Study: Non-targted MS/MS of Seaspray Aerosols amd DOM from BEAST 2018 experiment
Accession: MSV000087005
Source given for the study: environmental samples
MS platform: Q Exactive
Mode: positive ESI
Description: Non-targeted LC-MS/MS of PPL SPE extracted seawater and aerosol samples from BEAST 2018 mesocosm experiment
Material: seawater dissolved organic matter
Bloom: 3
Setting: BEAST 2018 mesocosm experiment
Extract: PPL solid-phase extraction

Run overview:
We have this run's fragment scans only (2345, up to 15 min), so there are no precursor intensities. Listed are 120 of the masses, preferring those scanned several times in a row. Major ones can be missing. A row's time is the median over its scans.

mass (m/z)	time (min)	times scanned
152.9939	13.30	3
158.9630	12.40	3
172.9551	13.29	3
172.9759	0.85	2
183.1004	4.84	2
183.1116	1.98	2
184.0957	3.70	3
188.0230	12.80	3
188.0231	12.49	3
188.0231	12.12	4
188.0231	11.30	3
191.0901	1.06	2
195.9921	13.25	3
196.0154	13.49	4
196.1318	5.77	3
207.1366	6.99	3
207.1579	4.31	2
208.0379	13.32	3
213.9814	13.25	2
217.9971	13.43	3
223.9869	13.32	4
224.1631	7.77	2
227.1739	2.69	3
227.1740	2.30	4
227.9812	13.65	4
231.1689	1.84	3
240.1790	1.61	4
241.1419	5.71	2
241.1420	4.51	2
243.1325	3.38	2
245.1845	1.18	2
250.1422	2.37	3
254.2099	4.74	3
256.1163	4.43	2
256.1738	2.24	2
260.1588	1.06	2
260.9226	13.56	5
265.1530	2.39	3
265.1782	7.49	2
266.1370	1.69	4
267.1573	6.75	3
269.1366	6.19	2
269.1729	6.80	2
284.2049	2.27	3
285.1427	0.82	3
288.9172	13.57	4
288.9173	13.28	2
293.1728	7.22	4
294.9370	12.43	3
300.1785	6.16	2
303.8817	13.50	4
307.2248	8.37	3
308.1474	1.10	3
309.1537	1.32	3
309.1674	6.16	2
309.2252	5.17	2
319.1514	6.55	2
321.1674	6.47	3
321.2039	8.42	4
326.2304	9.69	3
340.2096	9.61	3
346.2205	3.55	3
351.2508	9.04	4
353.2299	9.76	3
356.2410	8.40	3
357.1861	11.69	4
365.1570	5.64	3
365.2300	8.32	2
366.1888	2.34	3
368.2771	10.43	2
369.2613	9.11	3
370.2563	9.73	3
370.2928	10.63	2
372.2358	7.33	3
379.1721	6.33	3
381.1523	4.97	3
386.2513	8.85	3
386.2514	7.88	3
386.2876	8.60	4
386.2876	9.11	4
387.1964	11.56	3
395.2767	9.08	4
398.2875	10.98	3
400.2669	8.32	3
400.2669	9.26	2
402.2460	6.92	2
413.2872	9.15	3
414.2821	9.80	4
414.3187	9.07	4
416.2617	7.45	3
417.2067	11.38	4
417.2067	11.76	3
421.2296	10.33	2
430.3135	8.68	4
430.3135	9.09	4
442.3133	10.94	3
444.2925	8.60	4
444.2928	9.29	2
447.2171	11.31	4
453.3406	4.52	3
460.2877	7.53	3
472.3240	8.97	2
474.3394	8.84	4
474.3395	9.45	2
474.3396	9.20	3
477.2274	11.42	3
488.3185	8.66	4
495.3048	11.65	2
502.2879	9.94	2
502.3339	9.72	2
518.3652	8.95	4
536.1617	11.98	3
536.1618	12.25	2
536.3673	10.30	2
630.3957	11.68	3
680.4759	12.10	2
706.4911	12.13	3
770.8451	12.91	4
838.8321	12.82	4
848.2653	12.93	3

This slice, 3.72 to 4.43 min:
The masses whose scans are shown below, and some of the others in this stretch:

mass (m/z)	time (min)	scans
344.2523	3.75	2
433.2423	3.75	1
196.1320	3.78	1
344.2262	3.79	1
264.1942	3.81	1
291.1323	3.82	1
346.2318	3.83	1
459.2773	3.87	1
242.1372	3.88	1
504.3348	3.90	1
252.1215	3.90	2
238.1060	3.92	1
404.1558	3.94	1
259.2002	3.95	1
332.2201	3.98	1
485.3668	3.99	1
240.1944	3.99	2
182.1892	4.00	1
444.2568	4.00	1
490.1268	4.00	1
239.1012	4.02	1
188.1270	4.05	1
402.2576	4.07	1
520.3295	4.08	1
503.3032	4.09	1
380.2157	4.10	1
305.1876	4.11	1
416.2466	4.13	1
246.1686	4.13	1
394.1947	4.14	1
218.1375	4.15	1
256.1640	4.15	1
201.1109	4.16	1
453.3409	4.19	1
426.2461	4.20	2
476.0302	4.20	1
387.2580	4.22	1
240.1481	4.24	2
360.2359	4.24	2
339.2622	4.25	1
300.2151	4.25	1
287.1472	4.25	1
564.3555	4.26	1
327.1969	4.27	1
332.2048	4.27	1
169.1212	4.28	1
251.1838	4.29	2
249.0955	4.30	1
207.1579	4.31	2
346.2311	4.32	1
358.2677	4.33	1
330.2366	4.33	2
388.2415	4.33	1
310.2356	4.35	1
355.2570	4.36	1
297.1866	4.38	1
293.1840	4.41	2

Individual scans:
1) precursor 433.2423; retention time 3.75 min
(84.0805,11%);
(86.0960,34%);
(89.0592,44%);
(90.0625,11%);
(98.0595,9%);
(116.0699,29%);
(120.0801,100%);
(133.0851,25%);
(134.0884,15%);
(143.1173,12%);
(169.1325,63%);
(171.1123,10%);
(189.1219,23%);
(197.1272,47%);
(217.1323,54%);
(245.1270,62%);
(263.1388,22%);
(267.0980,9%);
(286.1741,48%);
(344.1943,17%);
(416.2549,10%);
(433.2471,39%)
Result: Fragments with one fitting formula: 169.1325 C9H17N2O+, 143.1173 C7H15N2O+, 133.0851 C6H13O3+, 120.0801 C8H10N+, 116.0699 C5H10NO2+, 98.0595 C5H8NO+, 89.0592 C4H9O2+, 86.0960 C5H12N+, 84.0805 C5H10N+. No confident formula. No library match.

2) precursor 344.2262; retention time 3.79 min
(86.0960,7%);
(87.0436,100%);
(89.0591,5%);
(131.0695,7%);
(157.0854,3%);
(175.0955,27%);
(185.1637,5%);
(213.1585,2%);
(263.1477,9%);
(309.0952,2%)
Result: [M+NH4]+ of C14H30O8; a weak lead is heptaethylene glycol, OCCOCCOCCOCCOCCOCCOCCO or something close to it.
Structure candidates for C14H30O8 [M+NH4]+, most likely first:
  heptaethylene glycol, OCCOCCOCCOCCOCCOCCOCCO (0.34)
  something else (0.66)
Peak formulas, by exact mass:
  87.0436: C4H7O2+
  89.0591: C4H9O2+
  131.0695: C6H11O3+
  175.0955: C8H15O4+
  263.1477: C12H23O6+

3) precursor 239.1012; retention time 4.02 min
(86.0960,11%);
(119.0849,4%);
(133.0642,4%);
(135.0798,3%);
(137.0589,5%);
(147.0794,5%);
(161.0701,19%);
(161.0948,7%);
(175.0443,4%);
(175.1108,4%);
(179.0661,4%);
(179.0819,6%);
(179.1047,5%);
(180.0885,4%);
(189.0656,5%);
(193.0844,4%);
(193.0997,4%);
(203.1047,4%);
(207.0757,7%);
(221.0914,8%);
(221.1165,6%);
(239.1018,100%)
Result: Ion C11H15N2O4+, likely [M+H]+ of C11H14N2O4; structure open.
Structure candidates for C11H14N2O4 [M+H]+, most likely first:
  3-[5-(3-methoxy-3-oxopropyl)pyrazin-2-yl]propanoic acid, COC(=O)CCc1cnc(CCC(=O)O)cn1 (0.27)
  something else (0.73)
Peak formulas, by exact mass:
  86.0960: C5H12N+
  119.0849: C9H11+
  133.0642: C9H9O+
  135.0798: C9H11O+
  137.0589: C8H9O2+
  147.0794: C10H11O+ loss of CH4N2O3
  161.0701: C9H9N2O+ loss of C2H6O3
  180.0885: C9H12N2O2+•
  189.0656: C10H9N2O2+
  207.0757: C10H11N2O3+ loss of CH4O
  221.0914: C11H13N2O3+ loss of H2O
  239.1018: C11H15N2O4+ precursor

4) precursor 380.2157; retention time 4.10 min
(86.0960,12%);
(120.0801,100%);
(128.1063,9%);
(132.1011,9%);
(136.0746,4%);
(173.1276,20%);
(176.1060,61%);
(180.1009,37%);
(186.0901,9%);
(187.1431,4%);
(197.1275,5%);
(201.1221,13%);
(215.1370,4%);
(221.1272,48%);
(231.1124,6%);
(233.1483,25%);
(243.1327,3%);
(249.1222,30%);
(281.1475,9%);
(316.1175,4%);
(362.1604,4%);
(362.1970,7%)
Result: [M+H]+ of C19H29N3O5; a weak lead is Phe-Leu-Thr, CC(C)CC(NC(=O)C(N)Cc1ccccc1)C(=O)NC(C(=O)O)C(C)O or something close to it.
Peak formulas, by exact mass:
  86.0960: C5H12N+
  120.0801: C8H10N+
  128.1063: C7H14NO+
  132.1011: C6H14NO2+
  173.1276: C8H17N2O2+
  176.1060: C11H14NO+
  180.1009: C10H14NO2+
  186.0901: C12H12NO+
  187.1431: C9H19N2O2+
  197.1275: C10H17N2O2+
  201.1221: C9H17N2O3+
  221.1272: C12H17N2O2+
  233.1483: C10H21N2O4+
  249.1222: C13H17N2O3+
  281.1475: C14H21N2O4+ loss of C5H9NO

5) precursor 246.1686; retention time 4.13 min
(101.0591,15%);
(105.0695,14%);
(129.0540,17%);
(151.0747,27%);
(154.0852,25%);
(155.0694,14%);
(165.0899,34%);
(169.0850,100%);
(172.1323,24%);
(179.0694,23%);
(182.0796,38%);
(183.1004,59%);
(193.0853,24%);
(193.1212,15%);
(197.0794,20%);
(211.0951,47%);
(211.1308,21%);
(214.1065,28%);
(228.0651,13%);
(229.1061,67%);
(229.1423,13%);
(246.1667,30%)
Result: Ion formula C12H24NO4+; adduct and structure open.
Peak formulas, by exact mass:
  101.0591: C5H9O2+
  105.0695: C8H9+
  129.0540: C6H9O3+
  151.0747: C9H11O2+
  165.0899: C10H13O2+
  169.0850: C9H13O3+
  172.1323: C9H18NO2+ loss of C3H6O2
  183.1004: C10H15O3+
  193.1212: C12H17O2+ loss of 2 H2O + NH3
  211.1308: C12H19O3+ loss of H2O + NH3
  229.1423: C12H21O4+ loss of NH3
  246.1667: C12H24NO4+ precursor

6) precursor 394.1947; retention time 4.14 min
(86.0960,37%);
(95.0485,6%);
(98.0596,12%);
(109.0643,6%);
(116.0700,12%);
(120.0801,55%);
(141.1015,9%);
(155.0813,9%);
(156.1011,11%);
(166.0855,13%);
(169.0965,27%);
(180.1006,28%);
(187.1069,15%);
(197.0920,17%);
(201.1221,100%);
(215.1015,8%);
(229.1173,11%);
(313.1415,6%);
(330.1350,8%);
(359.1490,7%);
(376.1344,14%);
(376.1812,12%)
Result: [M+H]+ of C19H27N3O6; a weak lead is Asp-Leu-Phe, CC(C)CC(NC(=O)C(N)CC(=O)O)C(=O)NC(Cc1ccccc1)C(=O)O or something close to it.
Structure candidates for C19H27N3O6 [M+H]+, most likely first:
  Asp-Leu-Phe, CC(C)CC(NC(=O)C(N)CC(=O)O)C(=O)NC(Cc1ccccc1)C(=O)O (0.29)
  Leu-Asp-Phe, CC(C)CC(N)C(=O)NC(CC(=O)O)C(=O)NC(Cc1ccccc1)C(=O)O (0.19)
  Asp-Ile-Phe, CCC(C)C(NC(=O)C(N)CC(=O)O)C(=O)NC(Cc1ccccc1)C(=O)O (0.07)
  Ile-Asp-Phe, CCC(C)C(N)C(=O)NC(CC(=O)O)C(=O)NC(Cc1ccccc1)C(=O)O (0.04)
  something else (0.41)
Peak formulas, by exact mass:
  86.0960: C5H12N+
  95.0485: C6H7O+
  98.0596: C5H8NO+
  109.0643: C7H9O+
  116.0700: C5H10NO2+
  120.0801: C8H10N+
  141.1015: C7H13N2O+
  155.0813: C7H11N2O2+
  156.1011: C8H14NO2+
  166.0855: C9H12NO2+
  169.0965: C8H13N2O2+
  180.1006: C10H14NO2+
  187.1069: C8H15N2O3+
  201.1221: C9H17N2O3+
  215.1015: C9H15N2O4+
  229.1173: C10H17N2O4+

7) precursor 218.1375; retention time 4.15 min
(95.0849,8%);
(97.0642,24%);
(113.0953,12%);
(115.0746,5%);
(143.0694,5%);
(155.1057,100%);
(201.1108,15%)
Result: Ion formula C10H20NO4+; adduct and structure open.
Peak formulas, by exact mass:
  95.0849: C7H11+
  97.0642: C6H9O+
  113.0953: C7H13O+
  115.0746: C6H11O2+
  143.0694: C7H11O3+ loss of C3H9NO
  155.1057: C9H15O2+ loss of CH5NO2
  201.1108: C10H17O4+ loss of NH3

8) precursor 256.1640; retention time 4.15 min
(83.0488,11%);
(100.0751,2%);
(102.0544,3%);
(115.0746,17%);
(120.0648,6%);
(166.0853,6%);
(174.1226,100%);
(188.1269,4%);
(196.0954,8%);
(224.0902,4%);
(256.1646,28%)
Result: Ion C12H22N3O3+; neutral C12H21N3O3, RDBE 4; structure open.
Peak formulas, by exact mass:
  83.0488: C5H7O+
  115.0746: C6H11O2+
  120.0648: C4H10NO3+
  166.0853: C9H12NO2+ loss of C3H10N2O
  174.1226: C7H16N3O2+ loss of C5H6O
  196.0954: C10H14NO3+ loss of C2H8N2
  256.1646: C12H22N3O3+ precursor

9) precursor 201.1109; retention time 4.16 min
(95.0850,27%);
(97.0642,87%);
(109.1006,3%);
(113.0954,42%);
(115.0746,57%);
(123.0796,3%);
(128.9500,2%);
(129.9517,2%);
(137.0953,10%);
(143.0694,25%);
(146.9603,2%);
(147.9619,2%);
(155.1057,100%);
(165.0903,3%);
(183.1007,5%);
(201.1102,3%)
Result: Ion C10H17O4+, likely [M+H]+ of C10H16O4; structure open.
Peak formulas, by exact mass:
  95.0850: C7H11+
  97.0642: C6H9O+
  113.0954: C7H13O+ loss of C3H4O3
  115.0746: C6H11O2+ loss of C4H6O2
  137.0953: C9H13O+ loss of CH2O2 + H2O
  143.0694: C7H11O3+ loss of C3H6O
  155.1057: C9H15O2+ loss of CH2O2
  183.1007: C10H15O3+ loss of H2O
  201.1102: C10H17O4+ precursor

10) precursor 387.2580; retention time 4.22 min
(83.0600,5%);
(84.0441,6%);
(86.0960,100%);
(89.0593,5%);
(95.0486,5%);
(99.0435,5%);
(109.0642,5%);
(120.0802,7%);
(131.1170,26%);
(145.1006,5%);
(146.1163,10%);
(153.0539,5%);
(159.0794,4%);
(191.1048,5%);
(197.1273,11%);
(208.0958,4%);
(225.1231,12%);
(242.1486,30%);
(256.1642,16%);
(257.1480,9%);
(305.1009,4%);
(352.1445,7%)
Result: Ion C18H35N4O5+, likely [M+H]+ of C18H34N4O5; structure open.
Peak formulas, by exact mass:
  83.0600: C4H7N2+
  84.0441: C4H6NO+
  86.0960: C5H12N+
  95.0486: C6H7O+
  99.0435: C5H7O2+
  109.0642: C7H9O+
  120.0802: C8H10N+
  131.1170: C6H15N2O+
  145.1006: C11H13+
  146.1163: C7H16NO2+
  153.0539: C8H9O3+
  159.0794: C11H11O+
  191.1048: C12H15O2+
  197.1273: C10H17N2O2+
  208.0958: C11H14NO3+
  242.1486: C11H20N3O3+
  256.1642: C12H22N3O3+
  257.1480: C12H21N2O4+

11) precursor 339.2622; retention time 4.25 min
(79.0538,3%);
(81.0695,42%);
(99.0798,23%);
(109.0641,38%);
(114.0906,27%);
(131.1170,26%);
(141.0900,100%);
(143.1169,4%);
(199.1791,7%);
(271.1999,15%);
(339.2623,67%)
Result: Ion C19H35N2O3+, likely [M+H]+ of C19H34N2O3; structure open.
Peak formulas, by exact mass:
  81.0695: C6H9+
  99.0798: C6H11O+
  109.0641: C7H9O+
  114.0906: C6H12NO+
  131.1170: C6H15N2O+
  141.0900: C8H13O2+
  199.1791: C11H23N2O+
  271.1999: C14H27N2O3+ loss of C5H8
  339.2623: C19H35N2O3+ precursor

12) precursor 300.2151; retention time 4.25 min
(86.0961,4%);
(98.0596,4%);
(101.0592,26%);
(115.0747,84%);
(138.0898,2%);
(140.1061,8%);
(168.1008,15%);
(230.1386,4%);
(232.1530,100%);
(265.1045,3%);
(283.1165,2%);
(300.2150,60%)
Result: Ion formula C16H30NO4+; adduct and structure open.
Peak formulas, by exact mass:
  86.0961: C5H12N+
  98.0596: C5H8NO+
  101.0592: C5H9O2+
  115.0747: C6H11O2+
  140.1061: C8H14NO+
  168.1008: C9H14NO2+
  232.1530: C11H22NO4+ loss of C5H8
  300.2150: C16H30NO4+ precursor

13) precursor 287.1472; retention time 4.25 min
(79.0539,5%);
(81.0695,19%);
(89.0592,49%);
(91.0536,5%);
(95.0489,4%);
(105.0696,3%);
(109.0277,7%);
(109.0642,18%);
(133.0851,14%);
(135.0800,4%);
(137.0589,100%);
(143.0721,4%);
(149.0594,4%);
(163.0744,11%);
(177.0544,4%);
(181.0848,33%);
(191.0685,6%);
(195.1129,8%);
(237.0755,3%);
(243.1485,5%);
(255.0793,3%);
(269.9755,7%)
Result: Ion C14H23O6+, likely [M+H]+ of C14H22O6; structure open.
Peak formulas, by exact mass:
  79.0539: C6H7+
  81.0695: C6H9+
  89.0592: C4H9O2+
  91.0536: C7H7+
  109.0277: C6H5O2+
  109.0642: C7H9O+
  133.0851: C6H13O3+
  137.0589: C8H9O2+
  181.0848: C10H13O3+
  191.0685: C11H11O3+

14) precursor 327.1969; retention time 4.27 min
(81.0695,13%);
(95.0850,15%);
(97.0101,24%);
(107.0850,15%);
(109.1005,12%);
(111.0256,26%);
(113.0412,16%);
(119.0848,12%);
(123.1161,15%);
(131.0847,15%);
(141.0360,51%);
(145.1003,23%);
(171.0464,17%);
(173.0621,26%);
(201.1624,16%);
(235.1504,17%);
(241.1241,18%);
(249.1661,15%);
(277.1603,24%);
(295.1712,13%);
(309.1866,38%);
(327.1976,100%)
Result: Ion formula C18H31O3S+; adduct and structure open.
Peak formulas, by exact mass:
  81.0695: C6H9+
  95.0850: C7H11+
  97.0101: C5H5S+
  107.0850: C8H11+
  109.1005: C8H13+
  111.0256: C6H7S+
  113.0412: C6H9S+
  119.0848: C9H11+
  123.1161: C9H15+
  131.0847: C10H11+
  141.0360: C7H9OS+
  145.1003: C11H13+
  171.0464: C8H11O2S+
  173.0621: C8H13O2S+
  201.1624: C15H21+
  235.1504: C15H23S+ loss of C3H8O3
  241.1241: C13H21O2S+ loss of C5H10O
  249.1661: C16H25S+ loss of C2H6O3
  277.1603: C17H25OS+
  295.1712: C17H27O2S+ loss of CH4O
  309.1866: C18H29O2S+ loss of H2O
  327.1976: C18H31O3S+ precursor

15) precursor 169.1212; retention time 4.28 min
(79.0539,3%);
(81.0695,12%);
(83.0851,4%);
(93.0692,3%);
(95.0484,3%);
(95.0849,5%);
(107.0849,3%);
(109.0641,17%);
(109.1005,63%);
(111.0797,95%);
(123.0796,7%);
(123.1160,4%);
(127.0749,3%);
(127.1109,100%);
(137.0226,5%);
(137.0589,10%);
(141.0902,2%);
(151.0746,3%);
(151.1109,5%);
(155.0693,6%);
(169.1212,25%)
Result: Ion formula C10H17O2+; adduct and structure open.
Peak formulas, by exact mass:
  81.0695: C6H9+ loss of C4H8O2
  95.0849: C7H11+ loss of C3H6O2
  109.0641: C7H9O+ loss of C3H8O
  109.1005: C8H13+ loss of C2H4O2
  111.0797: C7H11O+ loss of C3H6O
  123.0796: C8H11O+ loss of C2H6O
  127.1109: C8H15O+ loss of C2H2O
  151.1109: C10H15O+ loss of H2O
  169.1212: C10H17O2+ precursor

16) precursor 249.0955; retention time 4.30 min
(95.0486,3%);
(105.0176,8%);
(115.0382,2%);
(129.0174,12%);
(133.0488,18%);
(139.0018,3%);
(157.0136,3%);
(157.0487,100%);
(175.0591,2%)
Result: Ion C10H17O7+, likely [M+H]+ of C10H16O7; structure open. Likely class: Carboxylic acids and derivatives.
Structure candidates for C10H16O7 [M+H]+, most likely first:
  5-ethoxy-3-ethoxycarbonyl-3-hydroxy-5-oxopentanoic acid, CCOC(=O)CC(O)(CC(=O)O)C(=O)OCC (0.19)
  CCOC(=O)CC(O)(CC(=O)OCC)C(=O)O (0.16)
  something else (0.65)
Peak formulas, by exact mass:
  105.0176: C3H5O4+
  129.0174: C5H5O4+
  133.0488: C5H9O4+
  157.0487: C7H9O4+ loss of C3H8O3

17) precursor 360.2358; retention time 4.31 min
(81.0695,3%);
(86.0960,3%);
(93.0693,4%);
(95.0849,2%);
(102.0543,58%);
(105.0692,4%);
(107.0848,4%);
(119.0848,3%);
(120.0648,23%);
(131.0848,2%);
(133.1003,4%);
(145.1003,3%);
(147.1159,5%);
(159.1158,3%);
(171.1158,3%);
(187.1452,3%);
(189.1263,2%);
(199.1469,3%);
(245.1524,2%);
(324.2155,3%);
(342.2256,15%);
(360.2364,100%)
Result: Ion C18H34NO6+, likely [M+H]+ of C18H33NO6; structure open.
Peak formulas, by exact mass:
  81.0695: C6H9+
  86.0960: C5H12N+
  93.0693: C7H9+
  95.0849: C7H11+
  102.0543: C4H8NO2+
  105.0692: C8H9+
  107.0848: C8H11+
  119.0848: C9H11+
  120.0648: C4H10NO3+
  131.0848: C10H11+
  133.1003: C10H13+
  145.1003: C11H13+
  147.1159: C11H15+
  159.1158: C12H15+
  171.1158: C13H15+
  199.1469: C15H19+
  324.2155: C18H30NO4+ loss of 2 H2O
  342.2256: C18H32NO5+ loss of H2O
  360.2364: C18H34NO6+ precursor

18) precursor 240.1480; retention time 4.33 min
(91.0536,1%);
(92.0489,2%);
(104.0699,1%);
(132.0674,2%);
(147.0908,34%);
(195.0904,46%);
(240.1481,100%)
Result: Ion C15H18N3+, likely [M+H]+ of C15H17N3; structure open.
Structure candidates for C15H17N3 [M+H]+, most likely first:
  1,1-dimethyl-2,3-diphenylguanidine, CN(C)C(=Nc1ccccc1)Nc1ccccc1 (0.43)
  something else (0.57)
Peak formulas, by exact mass:
  92.0489: C6H6N+
  147.0908: C9H11N2+ loss of C6H7N
  195.0904: C13H11N2+ loss of C2H7N
  240.1481: C15H18N3+ precursor

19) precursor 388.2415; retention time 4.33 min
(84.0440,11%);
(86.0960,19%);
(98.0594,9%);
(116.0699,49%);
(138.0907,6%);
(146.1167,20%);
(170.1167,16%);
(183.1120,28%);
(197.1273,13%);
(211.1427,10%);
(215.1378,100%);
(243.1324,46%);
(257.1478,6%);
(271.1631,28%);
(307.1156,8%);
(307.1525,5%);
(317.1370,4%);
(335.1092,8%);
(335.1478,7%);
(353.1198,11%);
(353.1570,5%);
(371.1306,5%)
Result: Fragments with one fitting formula: 170.1167 C9H16NO2+, 146.1167 C7H16NO2+, 138.0907 C8H12NO+, 116.0699 C5H10NO2+, 98.0594 C5H8NO+, 86.0960 C5H12N+, 84.0440 C4H6NO+. Ranked ion formulas (unconfirmed): C18H34N3O6+, score 0.45. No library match.

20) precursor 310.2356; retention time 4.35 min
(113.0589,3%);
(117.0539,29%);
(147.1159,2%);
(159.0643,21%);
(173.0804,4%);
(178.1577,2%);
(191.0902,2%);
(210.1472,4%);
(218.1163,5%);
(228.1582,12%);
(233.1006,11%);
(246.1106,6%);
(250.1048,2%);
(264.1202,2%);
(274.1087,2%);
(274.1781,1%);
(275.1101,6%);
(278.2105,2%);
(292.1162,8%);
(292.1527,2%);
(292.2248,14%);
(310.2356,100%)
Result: Ion formula C18H32NO3+; adduct and structure open.
Peak formulas, by exact mass:
  113.0589: C6H9O2+
  117.0539: C5H9O3+
  147.1159: C11H15+
  178.1577: C12H20N+
  210.1472: C12H20NO2+
  228.1582: C12H22NO3+ loss of C6H10
  278.2105: C17H28NO2+ loss of CH4O
  292.2248: C18H30NO2+ loss of H2O
  310.2356: C18H32NO3+ precursor

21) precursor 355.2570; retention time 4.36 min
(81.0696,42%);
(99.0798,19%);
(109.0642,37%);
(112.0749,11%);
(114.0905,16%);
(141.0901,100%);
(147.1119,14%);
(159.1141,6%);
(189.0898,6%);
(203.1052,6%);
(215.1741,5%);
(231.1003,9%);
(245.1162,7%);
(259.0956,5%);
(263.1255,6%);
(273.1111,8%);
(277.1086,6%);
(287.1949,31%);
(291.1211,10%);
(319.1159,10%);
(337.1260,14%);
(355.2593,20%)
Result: Ion C19H35N2O4+, likely [M+H]+ of C19H34N2O4; structure open.
Peak formulas, by exact mass:
  81.0696: C6H9+
  99.0798: C6H11O+
  109.0642: C7H9O+
  112.0749: C6H10NO+
  114.0905: C6H12NO+
  141.0901: C8H13O2+
  147.1119: C6H15N2O2+
  189.0898: C12H13O2+
  215.1741: C11H23N2O2+
  287.1949: C14H27N2O4+ loss of C5H8
  355.2593: C19H35N2O4+ precursor

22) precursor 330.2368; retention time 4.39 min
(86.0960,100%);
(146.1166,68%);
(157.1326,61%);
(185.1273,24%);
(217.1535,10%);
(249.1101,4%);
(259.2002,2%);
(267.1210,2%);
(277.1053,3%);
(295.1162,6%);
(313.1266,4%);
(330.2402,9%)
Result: Ion C16H32N3O4+, likely [M+H]+ of C16H31N3O4; structure open.
Peak formulas, by exact mass:
  86.0960: C5H12N+
  146.1166: C7H16NO2+
  157.1326: C8H17N2O+
  185.1273: C9H17N2O2+
  217.1535: C10H21N2O3+
  330.2402: C16H32N3O4+ precursor

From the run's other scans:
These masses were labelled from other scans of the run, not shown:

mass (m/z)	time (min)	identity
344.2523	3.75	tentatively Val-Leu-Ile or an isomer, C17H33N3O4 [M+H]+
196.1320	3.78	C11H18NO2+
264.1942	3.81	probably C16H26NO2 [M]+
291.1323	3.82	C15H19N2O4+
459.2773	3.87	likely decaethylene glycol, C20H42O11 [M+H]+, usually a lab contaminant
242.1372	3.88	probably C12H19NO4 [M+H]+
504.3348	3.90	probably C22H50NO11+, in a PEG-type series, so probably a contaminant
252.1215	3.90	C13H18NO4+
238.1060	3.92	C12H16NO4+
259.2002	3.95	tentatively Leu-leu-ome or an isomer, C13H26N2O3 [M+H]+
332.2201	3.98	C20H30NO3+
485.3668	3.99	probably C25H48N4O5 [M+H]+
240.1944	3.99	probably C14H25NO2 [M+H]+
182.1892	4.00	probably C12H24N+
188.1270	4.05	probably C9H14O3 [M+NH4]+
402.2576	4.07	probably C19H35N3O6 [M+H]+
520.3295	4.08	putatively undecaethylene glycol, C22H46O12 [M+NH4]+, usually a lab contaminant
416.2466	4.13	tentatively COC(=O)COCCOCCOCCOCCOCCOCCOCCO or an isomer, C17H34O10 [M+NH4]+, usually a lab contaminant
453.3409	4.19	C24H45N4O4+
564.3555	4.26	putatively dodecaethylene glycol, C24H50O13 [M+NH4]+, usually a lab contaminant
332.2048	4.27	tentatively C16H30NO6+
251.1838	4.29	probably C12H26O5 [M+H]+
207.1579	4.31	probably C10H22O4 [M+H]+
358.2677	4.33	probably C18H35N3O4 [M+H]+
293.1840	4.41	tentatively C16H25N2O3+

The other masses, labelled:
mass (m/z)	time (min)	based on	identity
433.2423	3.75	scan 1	not assigned
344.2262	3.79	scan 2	tentatively heptaethylene glycol or an isomer, C14H30O8 [M+NH4]+, usually a lab contaminant
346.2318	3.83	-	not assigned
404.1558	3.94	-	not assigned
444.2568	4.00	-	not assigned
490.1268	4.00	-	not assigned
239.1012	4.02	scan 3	probably C11H14N2O4 [M+H]+
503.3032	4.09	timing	probably [M+H]+ of the molecule that gives 520.3295 (putatively undecaethylene glycol), usually a lab contaminant
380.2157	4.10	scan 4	tentatively Phe-Leu-Thr or an isomer, C19H29N3O5 [M+H]+
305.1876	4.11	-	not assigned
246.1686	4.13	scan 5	C12H24NO4+
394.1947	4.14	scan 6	tentatively Asp-Leu-Phe or an isomer, C19H27N3O6 [M+H]+
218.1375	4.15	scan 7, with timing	probably [M+NH4]+ of the molecule that gives 201.1109 (C10H16O4)
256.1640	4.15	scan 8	C12H22N3O3+
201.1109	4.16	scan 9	probably C10H16O4 [M+H]+
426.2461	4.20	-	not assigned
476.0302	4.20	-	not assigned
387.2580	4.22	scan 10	probably C18H34N4O5 [M+H]+
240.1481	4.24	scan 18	probably C15H17N3 [M+H]+
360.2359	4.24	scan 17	probably C18H33NO6 [M+H]+
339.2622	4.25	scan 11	probably C19H34N2O3 [M+H]+
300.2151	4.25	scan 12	C16H30NO4+
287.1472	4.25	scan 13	probably C14H22O6 [M+H]+
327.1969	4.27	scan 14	C18H31O3S+
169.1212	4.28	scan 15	C10H17O2+
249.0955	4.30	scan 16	probably C10H16O7 [M+H]+
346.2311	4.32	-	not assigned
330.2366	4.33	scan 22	probably C16H31N3O4 [M+H]+
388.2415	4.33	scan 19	not assigned
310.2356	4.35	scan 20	C18H32NO3+
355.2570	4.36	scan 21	probably C19H34N2O4 [M+H]+
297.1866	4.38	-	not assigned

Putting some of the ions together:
- At 4.08 min, 2 masses probably come from one molecule, putatively undecaethylene glycol (C22H46O12), usually a lab contaminant: 520.3295 [M+NH4]+ and 503.3032 [M+H]+.
- At 4.16 min, 2 masses probably come from one molecule, C10H16O4: 201.1109 [M+H]+ and 218.1375 [M+NH4]+.